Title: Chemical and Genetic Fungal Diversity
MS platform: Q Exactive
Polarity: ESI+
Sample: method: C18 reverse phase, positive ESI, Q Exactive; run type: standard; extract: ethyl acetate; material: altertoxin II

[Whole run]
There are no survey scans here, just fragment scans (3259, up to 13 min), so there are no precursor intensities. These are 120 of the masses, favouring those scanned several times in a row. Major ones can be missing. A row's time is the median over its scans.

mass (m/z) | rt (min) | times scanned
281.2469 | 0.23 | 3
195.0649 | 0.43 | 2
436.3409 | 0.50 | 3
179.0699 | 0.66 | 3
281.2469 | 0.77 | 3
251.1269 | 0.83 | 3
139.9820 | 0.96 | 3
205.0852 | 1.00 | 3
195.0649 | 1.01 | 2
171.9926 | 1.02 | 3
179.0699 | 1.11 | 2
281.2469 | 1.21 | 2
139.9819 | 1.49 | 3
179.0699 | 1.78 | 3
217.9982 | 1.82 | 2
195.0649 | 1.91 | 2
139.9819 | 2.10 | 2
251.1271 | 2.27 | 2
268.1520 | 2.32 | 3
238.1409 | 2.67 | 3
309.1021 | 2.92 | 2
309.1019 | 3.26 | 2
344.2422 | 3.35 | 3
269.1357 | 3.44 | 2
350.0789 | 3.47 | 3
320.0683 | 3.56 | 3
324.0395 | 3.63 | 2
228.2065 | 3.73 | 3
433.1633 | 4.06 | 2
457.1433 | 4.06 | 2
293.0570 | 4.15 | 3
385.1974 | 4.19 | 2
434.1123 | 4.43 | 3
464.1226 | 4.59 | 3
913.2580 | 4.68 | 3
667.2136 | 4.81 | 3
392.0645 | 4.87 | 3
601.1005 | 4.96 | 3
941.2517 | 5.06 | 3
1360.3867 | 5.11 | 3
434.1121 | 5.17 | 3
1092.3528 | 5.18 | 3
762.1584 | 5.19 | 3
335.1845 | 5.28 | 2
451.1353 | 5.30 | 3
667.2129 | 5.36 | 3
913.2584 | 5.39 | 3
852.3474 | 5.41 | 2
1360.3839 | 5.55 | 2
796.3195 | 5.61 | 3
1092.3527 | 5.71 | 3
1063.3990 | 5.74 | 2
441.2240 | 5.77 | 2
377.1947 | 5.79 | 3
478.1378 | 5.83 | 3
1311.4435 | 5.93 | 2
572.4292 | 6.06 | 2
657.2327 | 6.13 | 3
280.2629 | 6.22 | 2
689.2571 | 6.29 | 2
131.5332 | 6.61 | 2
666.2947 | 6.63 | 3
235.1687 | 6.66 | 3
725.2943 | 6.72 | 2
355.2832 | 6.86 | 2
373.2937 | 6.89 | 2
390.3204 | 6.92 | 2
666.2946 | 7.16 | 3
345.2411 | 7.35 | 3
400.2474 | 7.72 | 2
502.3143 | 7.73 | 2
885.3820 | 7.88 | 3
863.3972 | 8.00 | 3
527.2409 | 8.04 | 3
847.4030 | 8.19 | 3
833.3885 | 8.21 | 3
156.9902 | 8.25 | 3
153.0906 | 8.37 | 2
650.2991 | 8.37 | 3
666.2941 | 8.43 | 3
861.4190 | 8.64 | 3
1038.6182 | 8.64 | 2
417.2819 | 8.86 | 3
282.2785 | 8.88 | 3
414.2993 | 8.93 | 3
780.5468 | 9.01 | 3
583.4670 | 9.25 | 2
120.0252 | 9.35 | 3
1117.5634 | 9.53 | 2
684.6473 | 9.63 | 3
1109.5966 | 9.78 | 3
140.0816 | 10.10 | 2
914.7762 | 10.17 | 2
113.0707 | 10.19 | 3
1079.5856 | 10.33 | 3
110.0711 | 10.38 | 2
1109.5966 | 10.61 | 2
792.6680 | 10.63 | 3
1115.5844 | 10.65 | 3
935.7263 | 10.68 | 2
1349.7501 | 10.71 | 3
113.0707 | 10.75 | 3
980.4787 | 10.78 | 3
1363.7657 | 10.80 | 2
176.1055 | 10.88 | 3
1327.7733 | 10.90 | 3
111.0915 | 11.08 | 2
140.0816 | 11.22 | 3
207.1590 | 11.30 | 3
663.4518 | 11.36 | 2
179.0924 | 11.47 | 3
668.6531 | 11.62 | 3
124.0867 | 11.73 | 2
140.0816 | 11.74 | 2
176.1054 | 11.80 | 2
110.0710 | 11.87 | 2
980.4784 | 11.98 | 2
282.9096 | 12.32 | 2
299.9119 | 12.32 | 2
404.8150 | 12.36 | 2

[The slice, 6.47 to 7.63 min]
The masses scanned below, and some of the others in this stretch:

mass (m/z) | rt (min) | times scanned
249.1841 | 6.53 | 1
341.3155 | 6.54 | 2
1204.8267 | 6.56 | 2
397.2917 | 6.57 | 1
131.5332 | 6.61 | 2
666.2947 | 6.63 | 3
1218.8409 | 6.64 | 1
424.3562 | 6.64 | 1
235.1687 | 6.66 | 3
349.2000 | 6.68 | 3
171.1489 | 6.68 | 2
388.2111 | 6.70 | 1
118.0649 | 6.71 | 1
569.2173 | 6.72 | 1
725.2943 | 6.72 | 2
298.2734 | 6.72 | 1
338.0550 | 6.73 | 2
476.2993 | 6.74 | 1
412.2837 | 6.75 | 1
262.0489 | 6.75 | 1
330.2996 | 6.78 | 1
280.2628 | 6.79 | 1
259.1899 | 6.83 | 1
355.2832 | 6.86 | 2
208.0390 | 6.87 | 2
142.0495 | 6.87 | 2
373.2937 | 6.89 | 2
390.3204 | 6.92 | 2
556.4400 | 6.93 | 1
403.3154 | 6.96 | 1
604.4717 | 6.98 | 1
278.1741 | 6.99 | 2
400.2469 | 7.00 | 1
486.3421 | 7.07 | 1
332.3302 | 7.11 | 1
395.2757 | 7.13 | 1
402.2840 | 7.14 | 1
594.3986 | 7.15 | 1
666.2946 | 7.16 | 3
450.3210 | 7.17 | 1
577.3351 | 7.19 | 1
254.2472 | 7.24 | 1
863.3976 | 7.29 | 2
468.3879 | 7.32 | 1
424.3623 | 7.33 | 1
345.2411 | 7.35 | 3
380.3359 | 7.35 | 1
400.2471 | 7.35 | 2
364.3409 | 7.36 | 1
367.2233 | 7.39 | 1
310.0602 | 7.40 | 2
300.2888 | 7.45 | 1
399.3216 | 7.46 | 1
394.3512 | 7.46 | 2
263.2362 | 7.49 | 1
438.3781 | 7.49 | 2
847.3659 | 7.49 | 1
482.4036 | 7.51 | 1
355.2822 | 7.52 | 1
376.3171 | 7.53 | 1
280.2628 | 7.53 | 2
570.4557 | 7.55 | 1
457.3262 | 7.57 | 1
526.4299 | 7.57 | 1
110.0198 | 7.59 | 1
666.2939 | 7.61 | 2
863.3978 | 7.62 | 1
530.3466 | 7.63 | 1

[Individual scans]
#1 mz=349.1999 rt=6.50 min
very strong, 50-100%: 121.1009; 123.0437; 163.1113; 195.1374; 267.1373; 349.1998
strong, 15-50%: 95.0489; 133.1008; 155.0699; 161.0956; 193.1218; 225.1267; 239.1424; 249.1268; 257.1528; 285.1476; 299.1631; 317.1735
Ion formula C20H29O5+; adduct and structure open.
Peak formulas, by exact mass: 95.0489: C6H7O+ | 121.1009: C9H13+ | 123.0437: C7H7O2+ | 133.1008: C10H13+ | 155.0699: C8H11O3+ | 161.0956: C11H13O+ | 163.1113: C11H15O+ | 193.1218: C12H17O2+ | 195.1374: C12H19O2+ | 239.1424: C17H19O+ | 249.1268: C18H17O+ | 257.1528: C17H21O2+ loss of C3H8O3 | 267.1373: C18H19O2+ | 285.1476: C18H21O3+ | 299.1631: C19H23O3+ | 317.1735: C19H25O4+ loss of CH4O | 349.1998: C20H29O5+ (precursor)

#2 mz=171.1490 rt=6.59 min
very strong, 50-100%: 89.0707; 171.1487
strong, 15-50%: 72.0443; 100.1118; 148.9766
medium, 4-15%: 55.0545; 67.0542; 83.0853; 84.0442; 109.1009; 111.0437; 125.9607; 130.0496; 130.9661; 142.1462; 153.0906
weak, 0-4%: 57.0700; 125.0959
C9H19N2O+; most likely C9H18N2O as [M+H]+. No structure assigned.
Peak formulas, by exact mass: 55.0545: C4H7+ | 57.0700: C4H9+ | 67.0542: C5H7+ | 72.0443: C3H6NO+ loss of C6H13N | 83.0853: C6H11+ loss of C3H8N2O | 84.0442: C4H6NO+ loss of C5H13N | 89.0707: C3H9N2O+ loss of C6H10 | 100.1118: C6H14N+ loss of C3H5NO | 109.1009: C8H13+ loss of CH6N2O | 125.0959: C8H13O+ loss of CH6N2 | 171.1487: C9H19N2O+ (precursor)

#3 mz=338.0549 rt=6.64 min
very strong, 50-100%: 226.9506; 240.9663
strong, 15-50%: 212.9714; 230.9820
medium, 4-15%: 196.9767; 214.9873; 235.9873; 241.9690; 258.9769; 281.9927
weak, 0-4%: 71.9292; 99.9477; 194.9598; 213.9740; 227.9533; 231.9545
Reads as inorganic or metal-containing ion.

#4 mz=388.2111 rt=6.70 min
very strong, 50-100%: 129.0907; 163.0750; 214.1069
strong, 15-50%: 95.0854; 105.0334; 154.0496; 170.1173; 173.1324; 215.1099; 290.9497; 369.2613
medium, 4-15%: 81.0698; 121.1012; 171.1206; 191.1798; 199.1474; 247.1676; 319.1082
Ion formula C22H30NO5+; adduct and structure open.
Peak formulas, by exact mass: 81.0698: C6H9+ | 95.0854: C7H11+ | 105.0334: C7H5O+ | 121.1012: C9H13+ | 129.0907: C7H13O2+ | 154.0496: C7H8NO3+ | 163.0750: C10H11O2+ | 170.1173: C9H16NO2+ | 173.1324: C13H17+ | 191.1798: C14H23+ | 199.1474: C15H19+ | 214.1069: C10H16NO4+

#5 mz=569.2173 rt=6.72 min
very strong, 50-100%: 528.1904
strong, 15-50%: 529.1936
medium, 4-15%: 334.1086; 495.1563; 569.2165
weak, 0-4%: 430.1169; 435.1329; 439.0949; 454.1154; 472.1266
Tentative composition C31H27FN8NaO+. Another ion of the same compound would help confirm this.
Peak formulas, by exact mass: 528.1904: C29H24FN7NaO+ loss of C2H3N | 569.2165: C31H27FN8NaO+ (precursor)

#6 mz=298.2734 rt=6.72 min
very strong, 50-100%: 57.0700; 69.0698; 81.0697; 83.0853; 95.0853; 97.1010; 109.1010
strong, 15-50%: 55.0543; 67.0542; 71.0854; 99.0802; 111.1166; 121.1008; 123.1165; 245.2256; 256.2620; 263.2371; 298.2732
Ion formula C18H36NO2+; adduct and structure open.
Peak formulas, by exact mass: 55.0543: C4H7+ | 57.0700: C4H9+ | 67.0542: C5H7+ | 69.0698: C5H9+ | 71.0854: C5H11+ | 81.0697: C6H9+ | 83.0853: C6H11+ | 95.0853: C7H11+ | 97.1010: C7H13+ | 99.0802: C6H11O+ | 109.1010: C8H13+ | 111.1166: C8H15+ | 121.1008: C9H13+ | 123.1165: C9H15+ | 245.2256: C18H29+ loss of 2 H2O + NH3 | 256.2620: C16H34NO+ loss of C2H2O | 263.2371: C18H31O+ loss of H2O + NH3 | 298.2732: C18H36NO2+ (precursor)

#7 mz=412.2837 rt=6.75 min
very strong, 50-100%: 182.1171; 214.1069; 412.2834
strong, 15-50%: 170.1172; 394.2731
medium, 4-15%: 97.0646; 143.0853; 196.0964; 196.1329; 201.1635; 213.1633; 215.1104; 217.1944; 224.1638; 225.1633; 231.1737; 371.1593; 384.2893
Ion formula C26H38NO3+; adduct and structure open. Likely class: Prenol lipids.
Peak formulas, by exact mass: 97.0646: C6H9O+ | 143.0853: C11H11+ | 170.1172: C9H16NO2+ | 182.1171: C10H16NO2+ | 196.0964: C10H14NO3+ | 196.1329: C11H18NO2+ | 201.1635: C15H21+ | 213.1633: C16H21+ | 217.1944: C16H25+ | 224.1638: C13H22NO2+ | 225.1633: C17H21+ | 231.1737: C16H23O+ | 384.2893: C25H38NO2+ loss of CO | 394.2731: C26H36NO2+ loss of H2O | 412.2834: C26H38NO3+ (precursor)

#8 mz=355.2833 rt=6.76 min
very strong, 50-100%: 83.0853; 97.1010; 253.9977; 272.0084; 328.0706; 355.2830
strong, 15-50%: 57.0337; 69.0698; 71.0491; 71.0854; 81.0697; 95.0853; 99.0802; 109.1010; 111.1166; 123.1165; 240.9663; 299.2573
Ion formula C21H39O4+; adduct and structure open.
Peak formulas, by exact mass: 57.0337: C3H5O+ | 69.0698: C5H9+ | 71.0491: C4H7O+ | 71.0854: C5H11+ | 81.0697: C6H9+ | 83.0853: C6H11+ | 95.0853: C7H11+ | 97.1010: C7H13+ | 99.0802: C6H11O+ | 109.1010: C8H13+ | 111.1166: C8H15+ | 123.1165: C9H15+ | 299.2573: C18H35O3+ loss of C3H4O | 355.2830: C21H39O4+ (precursor)

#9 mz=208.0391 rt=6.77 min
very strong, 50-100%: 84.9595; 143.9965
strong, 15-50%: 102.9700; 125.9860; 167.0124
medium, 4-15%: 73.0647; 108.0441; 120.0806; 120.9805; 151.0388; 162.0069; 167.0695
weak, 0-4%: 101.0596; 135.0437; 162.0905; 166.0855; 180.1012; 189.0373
Probably not a sample metabolite as such: calcium adduct ion, CaC7H10N3O2+. This scan alone may not settle the call.

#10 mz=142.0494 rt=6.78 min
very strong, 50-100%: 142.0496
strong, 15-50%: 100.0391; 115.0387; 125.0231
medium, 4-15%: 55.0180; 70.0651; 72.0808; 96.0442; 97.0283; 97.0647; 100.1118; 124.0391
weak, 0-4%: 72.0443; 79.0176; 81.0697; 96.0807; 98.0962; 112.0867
Ion formula C6H8NO3+; adduct and structure open. This scan alone may not settle the call.
Peak formulas, by exact mass: 55.0180: C3H3O+ loss of C3H5NO2 | 70.0651: C4H8N+ loss of C2O3 | 72.0443: C3H6NO+ loss of C3H2O2 | 79.0176: C5H3O+ loss of CH5NO2 | 96.0442: C5H6NO+ loss of CH2O2 | 97.0283: C5H5O2+ loss of CH3NO | 100.0391: C4H6NO2+ loss of C2H2O | 115.0387: C5H7O3+ loss of HCN | 124.0391: C6H6NO2+ loss of H2O | 125.0231: C6H5O3+ loss of NH3 | 142.0496: C6H8NO3+ (precursor)

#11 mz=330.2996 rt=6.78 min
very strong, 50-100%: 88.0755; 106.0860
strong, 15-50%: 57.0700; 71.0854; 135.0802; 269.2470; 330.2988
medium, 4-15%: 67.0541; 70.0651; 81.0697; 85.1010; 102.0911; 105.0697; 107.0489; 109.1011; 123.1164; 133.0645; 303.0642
Level 3: related to the [M+H]+ ion of Lauryl diethanolamide, CCCCCCCCCCCC(=O)N(CCO)CCO, with +C3H6 (+42.0470 Da). So [M+H]+ of C19H39NO3. The link is tentative.
Peak formulas, by exact mass: 57.0700: C4H9+ | 67.0541: C5H7+ | 70.0651: C4H8N+ | 71.0854: C5H11+ | 81.0697: C6H9+ | 85.1010: C6H13+ | 88.0755: C4H10NO+ | 102.0911: C5H12NO+ | 106.0860: C4H12NO2+ | 109.1011: C8H13+ | 123.1164: C9H15+ | 269.2470: C17H33O2+ loss of C2H7NO | 330.2988: C19H40NO3+ (precursor)

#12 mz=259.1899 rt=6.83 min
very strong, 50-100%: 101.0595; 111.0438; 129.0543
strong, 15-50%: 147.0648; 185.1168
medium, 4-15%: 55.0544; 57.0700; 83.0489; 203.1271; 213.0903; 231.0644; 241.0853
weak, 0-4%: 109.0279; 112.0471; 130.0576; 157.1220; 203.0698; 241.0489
C14H26O4, seen as [M+H]+. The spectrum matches dibutyladipate, CCCCOC(=O)CCCCC(=O)OCCCC (MSI level 2).
Peak formulas, by exact mass: 83.0489: C5H7O+ | 101.0595: C5H9O2+ | 111.0438: C6H7O2+ | 129.0543: C6H9O3+ | 147.0648: C6H11O4+ | 157.1220: C9H17O2+ | 185.1168: C10H17O3+ loss of C4H10O | 203.1271: C10H19O4+ loss of C4H8

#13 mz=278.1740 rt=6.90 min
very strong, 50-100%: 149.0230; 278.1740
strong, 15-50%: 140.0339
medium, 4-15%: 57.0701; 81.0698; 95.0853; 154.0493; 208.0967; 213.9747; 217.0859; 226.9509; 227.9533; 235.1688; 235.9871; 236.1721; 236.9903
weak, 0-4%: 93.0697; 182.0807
C16H24NO3+; most likely C16H23NO3 as [M+H]+. No structure assigned.
Chance of each structure for C16H23NO3 [M+H]+: Cordypyridone B, C=CC1(C)CC(C)CC(C)C1c1c(O)ccn(O)c1=O (0.07) | CC1CC(C)C2c3c(ccn(O)c3=O)OC(C)C2(C)C1 (0.05) | Hypocrellutin A, CC1CC(C)C2c3c(ccn(O)c3=O)OC(C)(C1)C2C (0.05) | C=CCC1CC(C)CC(C)C1c1c(O)ccn(O)c1=O (0.05) | none of these (0.78)
Peak formulas, by exact mass: 57.0701: C4H9+ | 81.0698: C6H9+ | 93.0697: C7H9+ | 95.0853: C7H11+ | 140.0339: C6H6NO3+ | 149.0230: C8H5O3+ | 154.0493: C7H8NO3+ | 182.0807: C9H12NO3+ loss of C7H12 | 208.0967: C11H14NO3+ loss of C5H10 | 235.1688: C15H23O2+ loss of HNCO | 278.1740: C16H24NO3+ (precursor)

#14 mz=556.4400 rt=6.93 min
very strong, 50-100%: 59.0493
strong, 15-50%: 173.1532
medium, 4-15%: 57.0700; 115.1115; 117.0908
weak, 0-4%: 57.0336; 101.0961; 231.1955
C28H62NO9+; most likely C28H58O9 as [M+NH4]+. No structure assigned. Likely class: Organooxygen compounds.
Chance of each structure for C28H58O9 [M+NH4]+: CCCCOCC(C)OCC(C)OCC(C)OCC(C)OCC(C)OCC(C)OCC(C)OCC(C)O (0.49) | CCCCOC(C)COC(C)COC(C)COC(C)COC(C)COC(C)COC(C)COC(C)CO (0.08) | none of these (0.43)
Peak formulas, by exact mass: 57.0700: C4H9+ | 59.0493: C3H7O+ | 115.1115: C7H15O+ | 117.0908: C6H13O2+ | 173.1532: C10H21O2+

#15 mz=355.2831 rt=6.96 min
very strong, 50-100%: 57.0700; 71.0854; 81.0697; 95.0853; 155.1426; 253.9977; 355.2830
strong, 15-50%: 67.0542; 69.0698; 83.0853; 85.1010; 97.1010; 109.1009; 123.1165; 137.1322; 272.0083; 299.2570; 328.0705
Ion formula C21H39O4+; adduct and structure open.
Peak formulas, by exact mass: 57.0700: C4H9+ | 67.0542: C5H7+ | 69.0698: C5H9+ | 71.0854: C5H11+ | 81.0697: C6H9+ | 83.0853: C6H11+ | 85.1010: C6H13+ | 95.0853: C7H11+ | 97.1010: C7H13+ | 109.1009: C8H13+ | 123.1165: C9H15+ | 137.1322: C10H17+ | 155.1426: C10H19O+ | 299.2570: C18H35O3+ loss of C3H4O | 355.2830: C21H39O4+ (precursor)

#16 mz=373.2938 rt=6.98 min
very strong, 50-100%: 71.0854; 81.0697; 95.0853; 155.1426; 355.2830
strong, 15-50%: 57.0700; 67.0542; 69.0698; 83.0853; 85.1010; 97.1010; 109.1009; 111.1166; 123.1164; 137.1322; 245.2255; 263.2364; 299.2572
[M+H]+ of MG 18:1;O, C21H40O5.
Peak formulas, by exact mass: 57.0700: C4H9+ | 67.0542: C5H7+ | 69.0698: C5H9+ | 71.0854: C5H11+ | 81.0697: C6H9+ | 83.0853: C6H11+ | 85.1010: C6H13+ | 95.0853: C7H11+ | 97.1010: C7H13+ | 109.1009: C8H13+ | 111.1166: C8H15+ | 123.1164: C9H15+ | 137.1322: C10H17+ | 155.1426: C10H19O+ | 245.2255: C18H29+ | 263.2364: C18H31O+ | 299.2572: C18H35O3+ loss of C3H6O2 | 355.2830: C21H39O4+ loss of H2O

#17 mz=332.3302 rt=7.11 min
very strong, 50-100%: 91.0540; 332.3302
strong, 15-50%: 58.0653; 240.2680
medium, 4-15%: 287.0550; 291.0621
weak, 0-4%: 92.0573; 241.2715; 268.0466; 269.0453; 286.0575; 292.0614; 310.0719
Benzyl-dimethyl-tetradecylammonium, CCCCCCCCCCCCCC[N+](C)(C)Cc1ccccc1 or a close isomer (C23H42N, [M]+). Likely class: Benzene and substituted derivatives.
Peak formulas, by exact mass: 58.0653: C3H8N+ | 91.0540: C7H7+ | 240.2680: C16H34N+ loss of C7H8 | 332.3302: C23H42N+ (precursor)

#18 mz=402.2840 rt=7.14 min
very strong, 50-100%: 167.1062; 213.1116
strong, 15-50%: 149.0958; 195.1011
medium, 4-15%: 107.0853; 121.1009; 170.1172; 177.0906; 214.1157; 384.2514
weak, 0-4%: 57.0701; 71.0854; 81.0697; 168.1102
Tentative composition C21H40NO6+.
Peak formulas, by exact mass: 107.0853: C8H11+ | 121.1009: C9H13+ | 149.0958: C10H13O+ | 167.1062: C10H15O2+ | 170.1172: C9H16NO2+ | 177.0906: C11H13O2+ | 195.1011: C11H15O3+ | 213.1116: C11H17O4+

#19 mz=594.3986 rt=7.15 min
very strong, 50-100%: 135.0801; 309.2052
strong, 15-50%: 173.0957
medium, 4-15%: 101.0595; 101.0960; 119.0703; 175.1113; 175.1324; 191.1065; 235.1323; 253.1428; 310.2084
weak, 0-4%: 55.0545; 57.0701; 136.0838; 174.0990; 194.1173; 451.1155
C33H56NO8+; most likely C33H52O8 as [M+NH4]+. No structure assigned.
Chance of each structure for C33H52O8 [M+NH4]+: CCCCOCCOCC(O)COc1ccc(C(C)(C)c2ccc(OCC(O)COCCOCCCC)cc2)cc1 (in silico) (0.21) | none of these (0.79)
Peak formulas, by exact mass: 101.0595: C5H9O2+ | 101.0960: C6H13O+ | 119.0703: C5H11O3+ | 135.0801: C9H11O+ | 173.0957: C12H13O+ | 175.1113: C12H15O+ | 175.1324: C9H19O3+ | 191.1065: C12H15O2+ | 235.1323: C14H19O3+ | 253.1428: C14H21O4+ | 309.2052: C18H29O4+

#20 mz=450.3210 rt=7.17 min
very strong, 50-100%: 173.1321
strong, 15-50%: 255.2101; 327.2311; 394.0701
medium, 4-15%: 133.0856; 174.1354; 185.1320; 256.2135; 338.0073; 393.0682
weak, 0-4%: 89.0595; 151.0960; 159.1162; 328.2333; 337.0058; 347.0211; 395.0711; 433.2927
[M+NH4]+ of C26H40O5, probably CC(C)c1ccc2c(c1)CCC1C(C)(C(=O)OCCOCCOCCO)CCCC21C. Likely class: Prenol lipids.
Chance of each structure for C26H40O5 [M+NH4]+: CC(C)c1ccc2c(c1)CCC1C(C)(C(=O)OCCOCCOCCO)CCCC21C (0.73) | none of these (0.27)
Peak formulas, by exact mass: 173.1321: C13H17+ | 185.1320: C14H17+ | 255.2101: C19H27+

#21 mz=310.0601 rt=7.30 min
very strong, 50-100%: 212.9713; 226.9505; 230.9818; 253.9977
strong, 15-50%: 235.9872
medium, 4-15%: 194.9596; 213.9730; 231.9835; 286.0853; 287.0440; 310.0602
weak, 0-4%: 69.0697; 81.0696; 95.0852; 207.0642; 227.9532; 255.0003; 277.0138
Reads as inorganic or metal-containing ion.

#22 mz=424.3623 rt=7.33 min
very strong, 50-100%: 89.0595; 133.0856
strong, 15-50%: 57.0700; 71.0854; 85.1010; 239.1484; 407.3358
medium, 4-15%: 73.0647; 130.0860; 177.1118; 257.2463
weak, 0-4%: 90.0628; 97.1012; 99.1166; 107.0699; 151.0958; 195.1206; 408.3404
Tentatively Laureth-5, CCCCCCCCCCCCOCCOCCOCCOCCOCCO or a related isomer (C22H46O6, [M+NH4]+). Likely class: Organooxygen compounds.
Peak formulas, by exact mass: 57.0700: C4H9+ | 71.0854: C5H11+ | 73.0647: C4H9O+ | 85.1010: C6H13+ | 239.1484: C10H23O6+ | 407.3358: C22H47O6+ loss of NH3

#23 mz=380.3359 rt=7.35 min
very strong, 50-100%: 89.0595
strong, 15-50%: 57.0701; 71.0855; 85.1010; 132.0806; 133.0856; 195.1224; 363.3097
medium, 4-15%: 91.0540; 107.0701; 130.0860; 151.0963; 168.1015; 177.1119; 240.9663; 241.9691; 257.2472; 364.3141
Likely 3,6,9,12-Tetraoxatetracosan-1-ol, CCCCCCCCCCCCOCCOCCOCCOCCO or a close isomer (C20H42O5, [M+NH4]+).
Peak formulas, by exact mass: 57.0701: C4H9+ | 71.0855: C5H11+ | 85.1010: C6H13+ | 91.0540: C7H7+ | 107.0701: C4H11O3+ | 151.0963: C6H15O4+ | 195.1224: C8H19O5+ | 363.3097: C20H43O5+ loss of NH3

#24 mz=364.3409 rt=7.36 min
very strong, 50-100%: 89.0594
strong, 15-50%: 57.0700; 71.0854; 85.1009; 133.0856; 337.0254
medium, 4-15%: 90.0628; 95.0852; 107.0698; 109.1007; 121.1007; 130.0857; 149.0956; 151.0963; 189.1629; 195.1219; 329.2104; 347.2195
Tentatively 2-[2-(2-tetradecoxyethoxy)ethoxy]ethanol, CCCCCCCCCCCCCCOCCOCCOCCO or a related isomer (C20H42O4, [M+NH4]+).
Peak formulas, by exact mass: 57.0700: C4H9+ | 71.0854: C5H11+ | 85.1009: C6H13+ | 95.0852: C7H11+ | 107.0698: C4H11O3+ | 109.1007: C8H13+ | 121.1007: C9H13+ | 151.0963: C6H15O4+ | 189.1629: C14H21+

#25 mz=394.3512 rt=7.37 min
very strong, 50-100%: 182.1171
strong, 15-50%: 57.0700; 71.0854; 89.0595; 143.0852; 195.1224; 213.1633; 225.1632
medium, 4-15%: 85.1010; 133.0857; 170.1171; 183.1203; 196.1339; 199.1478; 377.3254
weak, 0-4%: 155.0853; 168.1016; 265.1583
Ion formula C21H48NO5+; adduct and structure open.

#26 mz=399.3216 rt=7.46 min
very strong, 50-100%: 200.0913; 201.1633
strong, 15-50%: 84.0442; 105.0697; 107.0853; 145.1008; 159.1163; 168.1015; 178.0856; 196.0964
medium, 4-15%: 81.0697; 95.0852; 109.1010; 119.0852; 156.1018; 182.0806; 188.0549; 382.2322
Low-mass fragments fit 159.1163 C12H15+, 156.1018 C8H14NO2+, 145.1008 C11H13+, 119.0852 C9H11+, 109.1010 C8H13+, 107.0853 C8H11+, 105.0697 C8H9+, 95.0852 C7H11+, 84.0442 C4H6NO+, 81.0697 C6H9+. Possible markers: 84.0442 (glutamate or glutamine fragment). Tentative formulas, best first: C22H43N2O4+ 0.34. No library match.

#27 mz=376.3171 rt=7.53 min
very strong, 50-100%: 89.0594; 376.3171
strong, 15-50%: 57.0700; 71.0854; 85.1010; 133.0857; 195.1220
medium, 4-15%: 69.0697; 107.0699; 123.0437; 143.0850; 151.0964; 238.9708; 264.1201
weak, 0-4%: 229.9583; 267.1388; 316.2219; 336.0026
Tentative composition C22H43NNaO2+. Another ion of the same compound would help confirm this.
Peak formulas, by exact mass: 57.0700: C4H9+ | 69.0697: C5H9+ | 71.0854: C5H11+ | 85.1010: C6H13+ | 376.3171: C22H43NNaO2+ (precursor)

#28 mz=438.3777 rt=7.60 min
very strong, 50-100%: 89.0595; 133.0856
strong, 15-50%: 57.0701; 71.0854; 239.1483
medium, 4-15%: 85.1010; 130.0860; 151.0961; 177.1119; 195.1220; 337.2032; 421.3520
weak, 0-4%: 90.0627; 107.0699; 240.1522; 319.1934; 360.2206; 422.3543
C23H52NO6+; most likely C23H48O6 as [M+NH4]+. No structure assigned. Likely class: Organooxygen compounds.
Chance of each structure for C23H48O6 [M+NH4]+: 2-[2-[2-[2-(2-tridecoxyethoxy)ethoxy]ethoxy]ethoxy]ethanol, CCCCCCCCCCCCCOCCOCCOCCOCCOCCO (0.13) | CCCCCCCCCCCC(C)OCCOCCOCCOCCOCCO (in silico) (0.08) | CCCCCCCC(CCCCC)OCCOCCOCCOCCOCCO (0.03) | none of these (0.76)
Peak formulas, by exact mass: 57.0701: C4H9+ | 71.0854: C5H11+ | 85.1010: C6H13+ | 151.0961: C6H15O4+ | 195.1220: C8H19O5+ | 239.1483: C10H23O6+ | 421.3520: C23H49O6+ loss of NH3

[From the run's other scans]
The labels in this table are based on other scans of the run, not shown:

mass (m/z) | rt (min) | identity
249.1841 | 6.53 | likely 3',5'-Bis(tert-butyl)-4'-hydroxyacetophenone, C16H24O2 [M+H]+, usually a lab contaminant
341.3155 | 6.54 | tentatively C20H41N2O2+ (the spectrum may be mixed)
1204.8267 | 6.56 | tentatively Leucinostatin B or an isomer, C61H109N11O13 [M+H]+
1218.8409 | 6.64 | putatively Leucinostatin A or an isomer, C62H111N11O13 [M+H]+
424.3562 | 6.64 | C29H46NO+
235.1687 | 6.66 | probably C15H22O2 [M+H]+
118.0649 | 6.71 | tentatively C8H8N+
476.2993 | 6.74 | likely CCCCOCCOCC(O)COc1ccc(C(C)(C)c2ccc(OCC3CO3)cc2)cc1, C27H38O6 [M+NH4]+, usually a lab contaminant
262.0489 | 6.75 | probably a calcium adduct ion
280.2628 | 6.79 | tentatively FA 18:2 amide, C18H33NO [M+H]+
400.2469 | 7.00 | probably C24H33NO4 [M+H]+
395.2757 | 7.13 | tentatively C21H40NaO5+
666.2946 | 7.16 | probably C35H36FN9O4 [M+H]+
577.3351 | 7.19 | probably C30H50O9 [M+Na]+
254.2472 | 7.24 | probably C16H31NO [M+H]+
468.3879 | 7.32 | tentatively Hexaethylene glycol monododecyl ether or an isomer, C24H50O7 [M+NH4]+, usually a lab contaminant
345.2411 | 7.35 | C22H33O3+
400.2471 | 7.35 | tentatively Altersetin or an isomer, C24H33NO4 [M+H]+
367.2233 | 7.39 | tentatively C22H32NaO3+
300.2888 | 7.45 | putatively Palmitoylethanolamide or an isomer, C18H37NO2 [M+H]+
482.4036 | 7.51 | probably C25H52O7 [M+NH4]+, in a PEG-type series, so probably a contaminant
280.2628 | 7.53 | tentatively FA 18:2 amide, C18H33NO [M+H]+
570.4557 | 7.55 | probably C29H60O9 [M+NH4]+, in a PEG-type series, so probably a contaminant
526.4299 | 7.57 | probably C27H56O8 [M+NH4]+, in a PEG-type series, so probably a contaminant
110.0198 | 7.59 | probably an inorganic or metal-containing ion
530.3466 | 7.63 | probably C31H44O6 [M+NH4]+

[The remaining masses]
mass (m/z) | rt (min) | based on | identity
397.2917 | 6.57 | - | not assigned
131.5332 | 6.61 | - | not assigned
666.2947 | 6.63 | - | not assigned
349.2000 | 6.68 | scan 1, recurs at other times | C20H29O5+ (perhaps background, or a peak's tail)
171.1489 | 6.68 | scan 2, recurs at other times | probably C9H18N2O [M+H]+ (perhaps background, or a peak's tail)
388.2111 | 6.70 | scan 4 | C22H30NO5+
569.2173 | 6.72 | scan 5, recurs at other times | tentatively C31H27FN8NaO+ (perhaps background, or a peak's tail)
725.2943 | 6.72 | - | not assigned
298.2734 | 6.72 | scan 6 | C18H36NO2+
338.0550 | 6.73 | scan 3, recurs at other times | probably an inorganic or metal-containing ion (perhaps background, or a peak's tail)
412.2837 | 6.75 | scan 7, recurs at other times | C26H38NO3+ (perhaps background, or a peak's tail)
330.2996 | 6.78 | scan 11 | probably C19H39NO3 [M+H]+
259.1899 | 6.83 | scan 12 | putatively dibutyladipate, C14H26O4 [M+H]+, usually a lab contaminant
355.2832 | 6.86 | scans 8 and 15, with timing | probably [M+H-H2O]+ of the molecule that gives 373.2937 (MG 18:1;O)
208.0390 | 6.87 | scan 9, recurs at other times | probably a calcium adduct ion (perhaps background, or a peak's tail)
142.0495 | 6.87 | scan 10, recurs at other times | probably C6H8NO3+ (perhaps background, or a peak's tail)
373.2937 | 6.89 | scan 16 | MG 18:1;O, C21H40O5 [M+H]+
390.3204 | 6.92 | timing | probably [M+NH4]+ of the molecule that gives 373.2937 (MG 18:1;O)
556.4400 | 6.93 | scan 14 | probably C28H58O9 [M+NH4]+, in a PEG-type series, so probably a contaminant
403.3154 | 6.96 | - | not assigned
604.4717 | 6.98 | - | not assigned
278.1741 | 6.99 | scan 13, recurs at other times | probably C16H23NO3 [M+H]+ (perhaps background, or a peak's tail)
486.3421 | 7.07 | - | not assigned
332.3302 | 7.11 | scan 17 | Benzyl-dimethyl-tetradecylammonium or an isomer, C23H42N [M]+, usually a lab contaminant
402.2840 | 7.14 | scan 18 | tentatively C21H40NO6+
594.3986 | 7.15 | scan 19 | probably C33H52O8 [M+NH4]+
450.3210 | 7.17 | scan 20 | likely CC(C)c1ccc2c(c1)CCC1C(C)(C(=O)OCCOCCOCCO)CCCC21C, C26H40O5 [M+NH4]+, usually a lab contaminant
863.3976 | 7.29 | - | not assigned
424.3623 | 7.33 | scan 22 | tentatively Laureth-5 or an isomer, C22H46O6 [M+NH4]+, usually a lab contaminant
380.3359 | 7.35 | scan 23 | likely 3,6,9,12-Tetraoxatetracosan-1-ol or an isomer, C20H42O5 [M+NH4]+, usually a lab contaminant
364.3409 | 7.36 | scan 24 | tentatively 2-[2-(2-tetradecoxyethoxy)ethoxy]ethanol or an isomer, C20H42O4 [M+NH4]+, usually a lab contaminant
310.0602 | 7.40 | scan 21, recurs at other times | probably an inorganic or metal-containing ion (perhaps background, or a peak's tail)
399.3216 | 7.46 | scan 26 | not assigned
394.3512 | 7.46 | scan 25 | probably C21H48NO5+, in a PEG-type series, so probably a contaminant
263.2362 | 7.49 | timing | probably [M+H-NH3]+ of the molecule that gives 280.2628 (tentatively FA 18:2 amide)
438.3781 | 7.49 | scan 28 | probably C23H48O6 [M+NH4]+, in a PEG-type series, so probably a contaminant
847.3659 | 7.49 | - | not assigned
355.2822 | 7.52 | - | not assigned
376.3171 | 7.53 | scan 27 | tentatively C22H43NNaO2+
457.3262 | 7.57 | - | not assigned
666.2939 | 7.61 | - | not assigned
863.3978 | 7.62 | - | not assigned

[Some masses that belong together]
- At 6.89 min, 3 masses probably come from one molecule, MG 18:1;O (C21H40O5): 373.2937 [M+H]+, 390.3204 [M+NH4]+ and 355.2832 [M+H-H2O]+.
- At 7.53 min, 2 masses probably come from one molecule, tentatively FA 18:2 amide (C18H33NO): 280.2628 [M+H]+ and 263.2362 [M+H-NH3]+.